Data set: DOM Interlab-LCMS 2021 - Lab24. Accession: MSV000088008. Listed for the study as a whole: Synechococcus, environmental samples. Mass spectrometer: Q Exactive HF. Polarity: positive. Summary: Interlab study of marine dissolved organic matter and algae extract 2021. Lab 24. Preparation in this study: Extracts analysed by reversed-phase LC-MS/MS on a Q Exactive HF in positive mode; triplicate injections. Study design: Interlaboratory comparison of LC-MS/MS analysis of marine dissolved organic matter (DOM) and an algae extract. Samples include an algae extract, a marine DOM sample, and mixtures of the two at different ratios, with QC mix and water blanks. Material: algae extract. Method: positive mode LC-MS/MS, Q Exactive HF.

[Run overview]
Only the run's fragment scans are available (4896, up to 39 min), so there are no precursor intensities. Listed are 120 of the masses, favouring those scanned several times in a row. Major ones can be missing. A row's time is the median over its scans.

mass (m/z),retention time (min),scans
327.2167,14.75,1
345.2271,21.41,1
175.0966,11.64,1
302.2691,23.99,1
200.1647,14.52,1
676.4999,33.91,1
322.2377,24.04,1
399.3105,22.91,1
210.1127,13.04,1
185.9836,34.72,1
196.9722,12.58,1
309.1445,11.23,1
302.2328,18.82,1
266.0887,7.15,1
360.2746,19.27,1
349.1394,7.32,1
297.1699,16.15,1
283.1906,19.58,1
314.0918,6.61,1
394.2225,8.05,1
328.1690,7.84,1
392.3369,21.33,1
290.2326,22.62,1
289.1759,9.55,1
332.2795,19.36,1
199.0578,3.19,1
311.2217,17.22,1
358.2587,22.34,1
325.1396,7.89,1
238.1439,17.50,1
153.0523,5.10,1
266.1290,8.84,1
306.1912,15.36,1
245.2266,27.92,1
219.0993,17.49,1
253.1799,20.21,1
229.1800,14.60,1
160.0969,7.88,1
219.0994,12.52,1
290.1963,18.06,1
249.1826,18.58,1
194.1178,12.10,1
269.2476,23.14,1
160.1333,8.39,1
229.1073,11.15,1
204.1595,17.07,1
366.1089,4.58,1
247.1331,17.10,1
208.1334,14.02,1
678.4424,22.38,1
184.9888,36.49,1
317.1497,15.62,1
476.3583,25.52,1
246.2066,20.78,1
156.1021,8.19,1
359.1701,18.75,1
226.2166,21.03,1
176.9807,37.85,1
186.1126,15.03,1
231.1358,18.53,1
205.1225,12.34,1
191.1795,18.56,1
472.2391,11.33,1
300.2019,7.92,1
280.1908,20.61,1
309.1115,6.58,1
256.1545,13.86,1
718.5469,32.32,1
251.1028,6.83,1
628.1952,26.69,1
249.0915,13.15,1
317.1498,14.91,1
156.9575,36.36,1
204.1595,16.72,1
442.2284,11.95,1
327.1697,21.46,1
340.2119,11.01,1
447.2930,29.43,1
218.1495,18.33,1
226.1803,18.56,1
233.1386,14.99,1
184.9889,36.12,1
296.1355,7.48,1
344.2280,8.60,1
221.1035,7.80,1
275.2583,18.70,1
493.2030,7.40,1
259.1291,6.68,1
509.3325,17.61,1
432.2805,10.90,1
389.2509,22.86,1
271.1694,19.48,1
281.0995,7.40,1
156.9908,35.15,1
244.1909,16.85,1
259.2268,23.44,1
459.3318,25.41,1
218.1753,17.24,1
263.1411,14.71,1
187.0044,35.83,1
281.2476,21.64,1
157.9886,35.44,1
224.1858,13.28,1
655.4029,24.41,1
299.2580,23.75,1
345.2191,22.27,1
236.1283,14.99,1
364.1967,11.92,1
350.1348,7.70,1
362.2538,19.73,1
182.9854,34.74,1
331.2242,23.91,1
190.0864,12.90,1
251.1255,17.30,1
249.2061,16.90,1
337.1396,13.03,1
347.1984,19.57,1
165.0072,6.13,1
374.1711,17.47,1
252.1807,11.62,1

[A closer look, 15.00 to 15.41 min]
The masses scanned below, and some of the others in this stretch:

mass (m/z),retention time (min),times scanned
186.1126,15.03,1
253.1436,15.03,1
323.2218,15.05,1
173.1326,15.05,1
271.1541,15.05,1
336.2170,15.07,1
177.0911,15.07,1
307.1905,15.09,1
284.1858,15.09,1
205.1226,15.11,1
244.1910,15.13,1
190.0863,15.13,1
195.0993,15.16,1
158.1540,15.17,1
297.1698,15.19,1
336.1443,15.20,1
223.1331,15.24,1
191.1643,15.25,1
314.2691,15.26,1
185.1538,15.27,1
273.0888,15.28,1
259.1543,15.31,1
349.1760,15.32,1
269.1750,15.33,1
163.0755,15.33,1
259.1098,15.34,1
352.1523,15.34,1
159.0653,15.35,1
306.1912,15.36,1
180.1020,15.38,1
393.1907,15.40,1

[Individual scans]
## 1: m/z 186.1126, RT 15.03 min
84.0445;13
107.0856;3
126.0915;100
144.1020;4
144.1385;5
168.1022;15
Composition C9H16NO3+; not identified further.
Peaks: 84.0445 = C4H6NO+; 126.0915 = C7H12NO+; 144.1020 = C7H14NO2+; 168.1022 = C9H14NO2+

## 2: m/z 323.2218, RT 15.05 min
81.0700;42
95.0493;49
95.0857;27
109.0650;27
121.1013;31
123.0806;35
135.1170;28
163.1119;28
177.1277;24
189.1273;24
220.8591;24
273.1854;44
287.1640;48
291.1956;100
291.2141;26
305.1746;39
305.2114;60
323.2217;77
Best ion formula, uncertain: C19H31O4+.
Peaks: 81.0700 = C6H9+; 95.0493 = C6H7O+; 95.0857 = C7H11+; 109.0650 = C7H9O+; 123.0806 = C8H11O+; 135.1170 = C10H15+; 163.1119 = C11H15O+; 177.1277 = C12H17O+; 189.1273 = C13H17O+; 273.1854 = C18H25O2+; 291.1956 = C18H27O3+; 305.2114 = C19H29O3+; 323.2217 = C19H31O4+ (precursor)

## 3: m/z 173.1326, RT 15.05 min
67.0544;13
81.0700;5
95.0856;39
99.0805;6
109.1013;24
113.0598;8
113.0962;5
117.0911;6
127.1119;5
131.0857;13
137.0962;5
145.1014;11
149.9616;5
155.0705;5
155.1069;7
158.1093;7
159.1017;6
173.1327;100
Composition C13H17+; not identified further.
Peaks: 67.0544 = C5H7+; 81.0700 = C6H9+; 95.0856 = C7H11+; 109.1013 = C8H13+; 131.0857 = C10H11+; 145.1014 = C11H13+; 158.1093 = C12H14+•; 173.1327 = C13H17+ (precursor)

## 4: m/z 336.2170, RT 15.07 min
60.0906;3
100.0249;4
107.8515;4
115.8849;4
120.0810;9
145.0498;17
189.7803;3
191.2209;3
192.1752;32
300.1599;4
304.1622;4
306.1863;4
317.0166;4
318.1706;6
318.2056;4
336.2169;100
C19H30NO4+; most likely C19H29NO4 as [M+H]+. No structure assigned.
Peaks: 120.0810 = C8H10N+; 145.0498 = C6H9O4+; 192.1752 = C13H22N+; 336.2169 = C19H30NO4+ (precursor)

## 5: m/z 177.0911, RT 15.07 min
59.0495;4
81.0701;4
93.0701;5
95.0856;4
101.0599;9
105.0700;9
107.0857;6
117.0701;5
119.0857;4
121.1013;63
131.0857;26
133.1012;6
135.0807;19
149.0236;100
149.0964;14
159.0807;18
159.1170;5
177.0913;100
Composition C11H13O2+; not identified further.
Peaks: 59.0495 = C3H7O+; 93.0701 = C7H9+; 101.0599 = C5H9O2+; 105.0700 = C8H9+; 107.0857 = C8H11+; 117.0701 = C9H9+; 119.0857 = C9H11+; 131.0857 = C10H11+; 133.1012 = C10H13+; 135.0807 = C9H11O+; 149.0964 = C10H13O+; 159.0807 = C11H11O+; 177.0913 = C11H13O2+ (precursor)

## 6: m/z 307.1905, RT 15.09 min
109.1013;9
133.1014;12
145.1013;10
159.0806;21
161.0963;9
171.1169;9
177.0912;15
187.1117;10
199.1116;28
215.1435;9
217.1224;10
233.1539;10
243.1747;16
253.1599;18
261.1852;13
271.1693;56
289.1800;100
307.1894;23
Composition C18H27O4+; not identified further.
Peaks: 109.1013 = C8H13+; 133.1014 = C10H13+; 145.1013 = C11H13+; 159.0806 = C11H11O+; 161.0963 = C11H13O+; 171.1169 = C13H15+; 177.0912 = C11H13O2+; 187.1117 = C13H15O+; 215.1435 = C15H19O+; 217.1224 = C14H17O2+; 233.1539 = C15H21O2+; 243.1747 = C17H23O+; 253.1599 = C18H21O+; 261.1852 = C17H25O2+; 271.1693 = C18H23O2+; 289.1800 = C18H25O3+; 307.1894 = C18H27O4+ (precursor)

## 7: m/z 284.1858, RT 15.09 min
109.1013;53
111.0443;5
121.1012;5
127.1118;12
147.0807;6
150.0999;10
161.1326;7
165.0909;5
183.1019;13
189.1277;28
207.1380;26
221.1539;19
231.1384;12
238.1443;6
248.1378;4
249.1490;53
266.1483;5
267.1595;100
C15H26NO4+; most likely C15H22O4 as [M+NH4]+. No structure assigned.
Peaks: 109.1013 = C8H13+; 111.0443 = C6H7O2+; 127.1118 = C8H15O+; 147.0807 = C10H11O+; 161.1326 = C12H17+; 165.0909 = C10H13O2+; 183.1019 = C10H15O3+; 189.1277 = C13H17O+; 207.1380 = C13H19O2+; 221.1539 = C14H21O2+; 231.1384 = C15H19O2+; 238.1443 = C13H20NO3+; 249.1490 = C15H21O3+; 267.1595 = C15H23O4+

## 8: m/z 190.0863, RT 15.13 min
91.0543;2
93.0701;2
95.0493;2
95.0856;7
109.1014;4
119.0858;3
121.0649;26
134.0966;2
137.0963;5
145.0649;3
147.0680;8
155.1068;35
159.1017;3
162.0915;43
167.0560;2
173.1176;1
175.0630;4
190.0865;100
Composition C11H12NO2+; not identified further.
Peaks: 91.0543 = C7H7+; 95.0493 = C6H7O+; 119.0858 = C9H11+; 121.0649 = C8H9O+; 134.0966 = C9H12N+; 145.0649 = C10H9O+; 147.0680 = C9H9NO+•; 162.0915 = C10H12NO+; 190.0865 = C11H12NO2+ (precursor)

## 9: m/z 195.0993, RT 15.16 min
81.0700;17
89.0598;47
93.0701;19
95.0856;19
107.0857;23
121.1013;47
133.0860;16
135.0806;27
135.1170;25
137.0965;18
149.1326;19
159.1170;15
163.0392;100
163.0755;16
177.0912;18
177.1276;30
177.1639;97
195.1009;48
Composition C9H16NaO3+; not identified further. This ion alone may not settle the call.

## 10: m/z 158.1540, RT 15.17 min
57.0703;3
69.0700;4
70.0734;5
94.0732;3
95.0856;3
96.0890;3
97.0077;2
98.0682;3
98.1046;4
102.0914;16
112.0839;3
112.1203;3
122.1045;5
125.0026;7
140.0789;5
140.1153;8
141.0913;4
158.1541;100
C9H20NO+; most likely C9H19NO as [M+H]+. No structure assigned.

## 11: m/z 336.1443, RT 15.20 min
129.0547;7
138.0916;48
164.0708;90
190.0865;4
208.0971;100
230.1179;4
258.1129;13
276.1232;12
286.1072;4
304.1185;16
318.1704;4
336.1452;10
Composition C17H22NO6+; not identified further.
Peaks: 129.0547 = C6H9O3+; 138.0916 = C8H12NO+; 164.0708 = C9H10NO2+; 208.0971 = C11H14NO3+; 258.1129 = C15H16NO3+; 276.1232 = C15H18NO4+; 286.1072 = C16H16NO4+; 304.1185 = C16H18NO5+; 336.1452 = C17H22NO6+ (precursor)

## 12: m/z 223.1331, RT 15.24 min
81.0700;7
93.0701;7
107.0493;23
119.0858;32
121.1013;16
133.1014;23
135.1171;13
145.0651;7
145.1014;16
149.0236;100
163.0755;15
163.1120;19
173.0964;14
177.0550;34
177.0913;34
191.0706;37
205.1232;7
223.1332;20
Composition C13H19O3+; not identified further.
Peaks: 81.0700 = C6H9+; 93.0701 = C7H9+; 107.0493 = C7H7O+; 119.0858 = C9H11+; 133.1014 = C10H13+; 135.1171 = C10H15+; 145.0651 = C10H9O+; 145.1014 = C11H13+; 163.0755 = C10H11O2+; 163.1120 = C11H15O+; 173.0964 = C12H13O+; 177.0913 = C11H13O2+; 205.1232 = C13H17O2+; 223.1332 = C13H19O3+ (precursor)

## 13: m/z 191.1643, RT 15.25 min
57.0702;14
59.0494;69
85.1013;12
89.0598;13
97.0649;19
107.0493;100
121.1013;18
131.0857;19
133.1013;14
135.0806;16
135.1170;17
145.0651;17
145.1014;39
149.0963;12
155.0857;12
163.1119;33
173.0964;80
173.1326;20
C10H23O3+; most likely C10H22O3 as [M+H]+. No structure assigned.

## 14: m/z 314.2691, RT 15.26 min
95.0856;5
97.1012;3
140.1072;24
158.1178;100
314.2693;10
Composition C18H36NO3+; not identified further.
Peaks: 95.0856 = C7H11+; 140.1072 = C8H14NO+; 158.1178 = C8H16NO2+; 314.2693 = C18H36NO3+ (precursor)

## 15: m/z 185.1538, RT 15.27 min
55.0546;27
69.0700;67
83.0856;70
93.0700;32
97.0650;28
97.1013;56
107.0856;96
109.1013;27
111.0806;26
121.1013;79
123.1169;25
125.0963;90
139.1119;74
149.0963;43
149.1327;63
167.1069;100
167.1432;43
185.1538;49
Composition C11H21O2+; not identified further.
Peaks: 55.0546 = C4H7+; 69.0700 = C5H9+; 83.0856 = C6H11+; 93.0700 = C7H9+; 97.0650 = C6H9O+; 97.1013 = C7H13+; 107.0856 = C8H11+; 109.1013 = C8H13+; 111.0806 = C7H11O+; 123.1169 = C9H15+; 125.0963 = C8H13O+; 139.1119 = C9H15O+; 149.1327 = C11H17+; 167.1432 = C11H19O+; 185.1538 = C11H21O2+ (precursor)

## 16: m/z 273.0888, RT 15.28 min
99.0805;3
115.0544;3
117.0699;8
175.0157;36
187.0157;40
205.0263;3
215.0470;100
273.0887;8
Best ion formula, uncertain: C12H18O5P+.
Peaks: 117.0699 = C9H9+; 175.0157 = C6H8O4P+; 187.0157 = C7H8O4P+; 215.0470 = C9H12O4P+; 273.0887 = C12H18O5P+ (precursor)

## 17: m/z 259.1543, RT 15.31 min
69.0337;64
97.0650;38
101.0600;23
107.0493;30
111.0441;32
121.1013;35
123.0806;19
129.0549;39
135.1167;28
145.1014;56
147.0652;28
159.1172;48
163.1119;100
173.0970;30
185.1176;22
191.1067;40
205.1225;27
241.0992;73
C13H23O5+; most likely C13H22O5 as [M+H]+. No structure assigned.
Peaks: 69.0337 = C4H5O+; 97.0650 = C6H9O+; 101.0600 = C5H9O2+; 107.0493 = C7H7O+; 111.0441 = C6H7O2+; 123.0806 = C8H11O+; 129.0549 = C6H9O3+; 135.1167 = C10H15+; 145.1014 = C11H13+; 147.0652 = C6H11O4+; 159.1172 = C12H15+; 163.1119 = C11H15O+; 173.0970 = C12H13O+; 185.1176 = C10H17O3+; 191.1067 = C12H15O2+; 205.1225 = C13H17O2+

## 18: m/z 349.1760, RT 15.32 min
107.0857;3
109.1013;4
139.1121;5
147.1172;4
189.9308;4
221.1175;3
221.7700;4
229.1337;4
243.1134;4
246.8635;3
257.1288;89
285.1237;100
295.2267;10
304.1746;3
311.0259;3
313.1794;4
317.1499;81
C18H25N2O5+; most likely C18H24N2O5 as [M+H]+. No structure assigned.
Peaks: 139.1121 = C9H15O+; 243.1134 = C14H15N2O2+; 257.1288 = C15H17N2O2+; 285.1237 = C16H17N2O3+; 317.1499 = C17H21N2O4+

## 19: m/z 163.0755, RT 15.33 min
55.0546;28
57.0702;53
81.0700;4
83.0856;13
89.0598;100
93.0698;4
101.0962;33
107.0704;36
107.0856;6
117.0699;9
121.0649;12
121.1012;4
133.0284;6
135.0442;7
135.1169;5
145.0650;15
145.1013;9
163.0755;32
Composition C10H11O2+; not identified further.

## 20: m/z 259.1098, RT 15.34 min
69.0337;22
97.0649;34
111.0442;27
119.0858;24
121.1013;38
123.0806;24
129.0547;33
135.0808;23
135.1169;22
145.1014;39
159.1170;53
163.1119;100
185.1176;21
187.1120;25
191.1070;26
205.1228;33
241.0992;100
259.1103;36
Best ion formula, uncertain: C14H20KO2+. This ion alone may not settle the call.
Peaks: 69.0337 = C4H5O+; 97.0649 = C6H9O+; 111.0442 = C6H7O2+; 119.0858 = C9H11+; 123.0806 = C8H11O+; 135.0808 = C9H11O+; 135.1169 = C10H15+; 145.1014 = C11H13+; 159.1170 = C12H15+; 163.1119 = C11H15O+; 187.1120 = C13H15O+; 191.1070 = C12H15O2+; 205.1228 = C13H17O2+; 241.0992 = C14H18KO+; 259.1103 = C14H20KO2+ (precursor)

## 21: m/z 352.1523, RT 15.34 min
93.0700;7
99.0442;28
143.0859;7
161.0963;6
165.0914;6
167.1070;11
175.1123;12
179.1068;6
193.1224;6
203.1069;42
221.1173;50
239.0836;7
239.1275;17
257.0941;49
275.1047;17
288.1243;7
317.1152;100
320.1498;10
Best ion formula, uncertain: C15H27ClNO6+.
Peaks: 93.0700 = C7H9+; 99.0442 = C5H7O2+; 143.0859 = C11H11+; 161.0963 = C11H13O+; 165.0914 = C10H13O2+; 167.1070 = C10H15O2+; 175.1123 = C12H15O+; 179.1068 = C11H15O2+; 193.1224 = C12H17O2+; 203.1069 = C13H15O2+; 221.1173 = C13H17O3+; 239.0836 = C13H16ClO2+; 239.1275 = C13H19O4+; 257.0941 = C13H18ClO3+; 275.1047 = C13H20ClO4+; 317.1152 = C15H22ClO5+

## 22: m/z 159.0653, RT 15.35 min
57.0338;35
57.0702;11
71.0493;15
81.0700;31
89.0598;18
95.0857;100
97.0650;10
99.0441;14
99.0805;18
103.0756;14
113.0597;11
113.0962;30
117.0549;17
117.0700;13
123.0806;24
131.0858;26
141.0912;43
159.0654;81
C7H11O4+; most likely C7H10O4 as [M+H]+. No structure assigned.

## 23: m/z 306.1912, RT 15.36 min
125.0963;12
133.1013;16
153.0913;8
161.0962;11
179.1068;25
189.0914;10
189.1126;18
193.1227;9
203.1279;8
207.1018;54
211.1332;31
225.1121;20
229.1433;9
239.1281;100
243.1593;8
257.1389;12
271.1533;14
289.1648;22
C14H28NO6+; most likely C14H24O6 as [M+NH4]+. No structure assigned.
Peaks: 125.0963 = C8H13O+; 133.1013 = C10H13+; 153.0913 = C9H13O2+; 161.0962 = C11H13O+; 179.1068 = C11H15O2+; 189.0914 = C12H13O2+; 189.1126 = C9H17O4+; 193.1227 = C12H17O2+; 203.1279 = C10H19O4+; 207.1018 = C12H15O3+; 211.1332 = C12H19O3+; 225.1121 = C12H17O4+; 229.1433 = C12H21O4+; 239.1281 = C13H19O4+; 243.1593 = C13H23O4+; 257.1389 = C13H21O5+; 289.1648 = C14H25O6+

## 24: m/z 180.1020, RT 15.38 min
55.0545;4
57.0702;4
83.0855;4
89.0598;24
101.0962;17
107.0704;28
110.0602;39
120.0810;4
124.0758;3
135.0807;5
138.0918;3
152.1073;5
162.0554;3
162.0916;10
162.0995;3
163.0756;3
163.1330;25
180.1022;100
C10H14NO2+; most likely C10H13NO2 as [M+H]+. No structure assigned.
Peaks: 55.0545 = C4H7+; 57.0702 = C4H9+; 83.0855 = C6H11+; 110.0602 = C6H8NO+; 120.0810 = C8H10N+; 124.0758 = C7H10NO+; 135.0807 = C9H11O+; 138.0918 = C8H12NO+; 152.1073 = C9H14NO+; 162.0916 = C10H12NO+; 163.0756 = C10H11O2+; 180.1022 = C10H14NO2+ (precursor)

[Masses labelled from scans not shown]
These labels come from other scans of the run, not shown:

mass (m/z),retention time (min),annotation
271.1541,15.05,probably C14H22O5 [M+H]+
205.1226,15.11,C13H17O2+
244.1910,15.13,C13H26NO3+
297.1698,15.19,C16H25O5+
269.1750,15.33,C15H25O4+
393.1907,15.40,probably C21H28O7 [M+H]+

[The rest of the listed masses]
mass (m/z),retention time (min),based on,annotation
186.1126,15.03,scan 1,C9H16NO3+
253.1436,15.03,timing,probably [M+H-H2O]+ of the molecule that gives 271.1541 (C14H22O5)
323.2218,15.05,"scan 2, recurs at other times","tentatively C19H31O4+ (perhaps background, or a peak's tail)"
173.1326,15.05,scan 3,C13H17+
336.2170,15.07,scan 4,probably C19H29NO4 [M+H]+
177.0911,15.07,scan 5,C11H13O2+
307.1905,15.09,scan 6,C18H27O4+
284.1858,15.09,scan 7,probably C15H22O4 [M+NH4]+
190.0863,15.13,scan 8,C11H12NO2+
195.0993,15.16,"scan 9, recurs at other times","probably C9H16NaO3+ (perhaps background, or a peak's tail)"
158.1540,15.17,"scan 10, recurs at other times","probably C9H19NO [M+H]+ (perhaps background, or a peak's tail)"
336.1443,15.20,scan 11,C17H22NO6+
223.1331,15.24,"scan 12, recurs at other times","C13H19O3+ (perhaps background, or a peak's tail)"
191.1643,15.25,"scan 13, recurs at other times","probably C10H22O3 [M+H]+ (perhaps background, or a peak's tail)"
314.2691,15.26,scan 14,C18H36NO3+
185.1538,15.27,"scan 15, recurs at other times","C11H21O2+ (perhaps background, or a peak's tail)"
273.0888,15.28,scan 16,tentatively C12H18O5P+
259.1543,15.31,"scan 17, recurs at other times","probably C13H22O5 [M+H]+ (perhaps background, or a peak's tail)"
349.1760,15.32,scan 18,probably C18H24N2O5 [M+H]+
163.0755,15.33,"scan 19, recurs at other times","probably C10H11O2+ (perhaps background, or a peak's tail)"
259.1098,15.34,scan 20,tentatively C14H20KO2+
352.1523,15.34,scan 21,tentatively C15H27ClNO6+
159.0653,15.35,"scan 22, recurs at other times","probably C7H10O4 [M+H]+ (perhaps background, or a peak's tail)"
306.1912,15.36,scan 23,probably C14H24O6 [M+NH4]+
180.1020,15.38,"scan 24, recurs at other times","probably C10H13NO2 [M+H]+ (perhaps background, or a peak's tail)"

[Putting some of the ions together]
- At 15.05 min, 2 masses probably come from one molecule, C14H22O5: 271.1541 [M+H]+ and 253.1436 [M+H-H2O]+.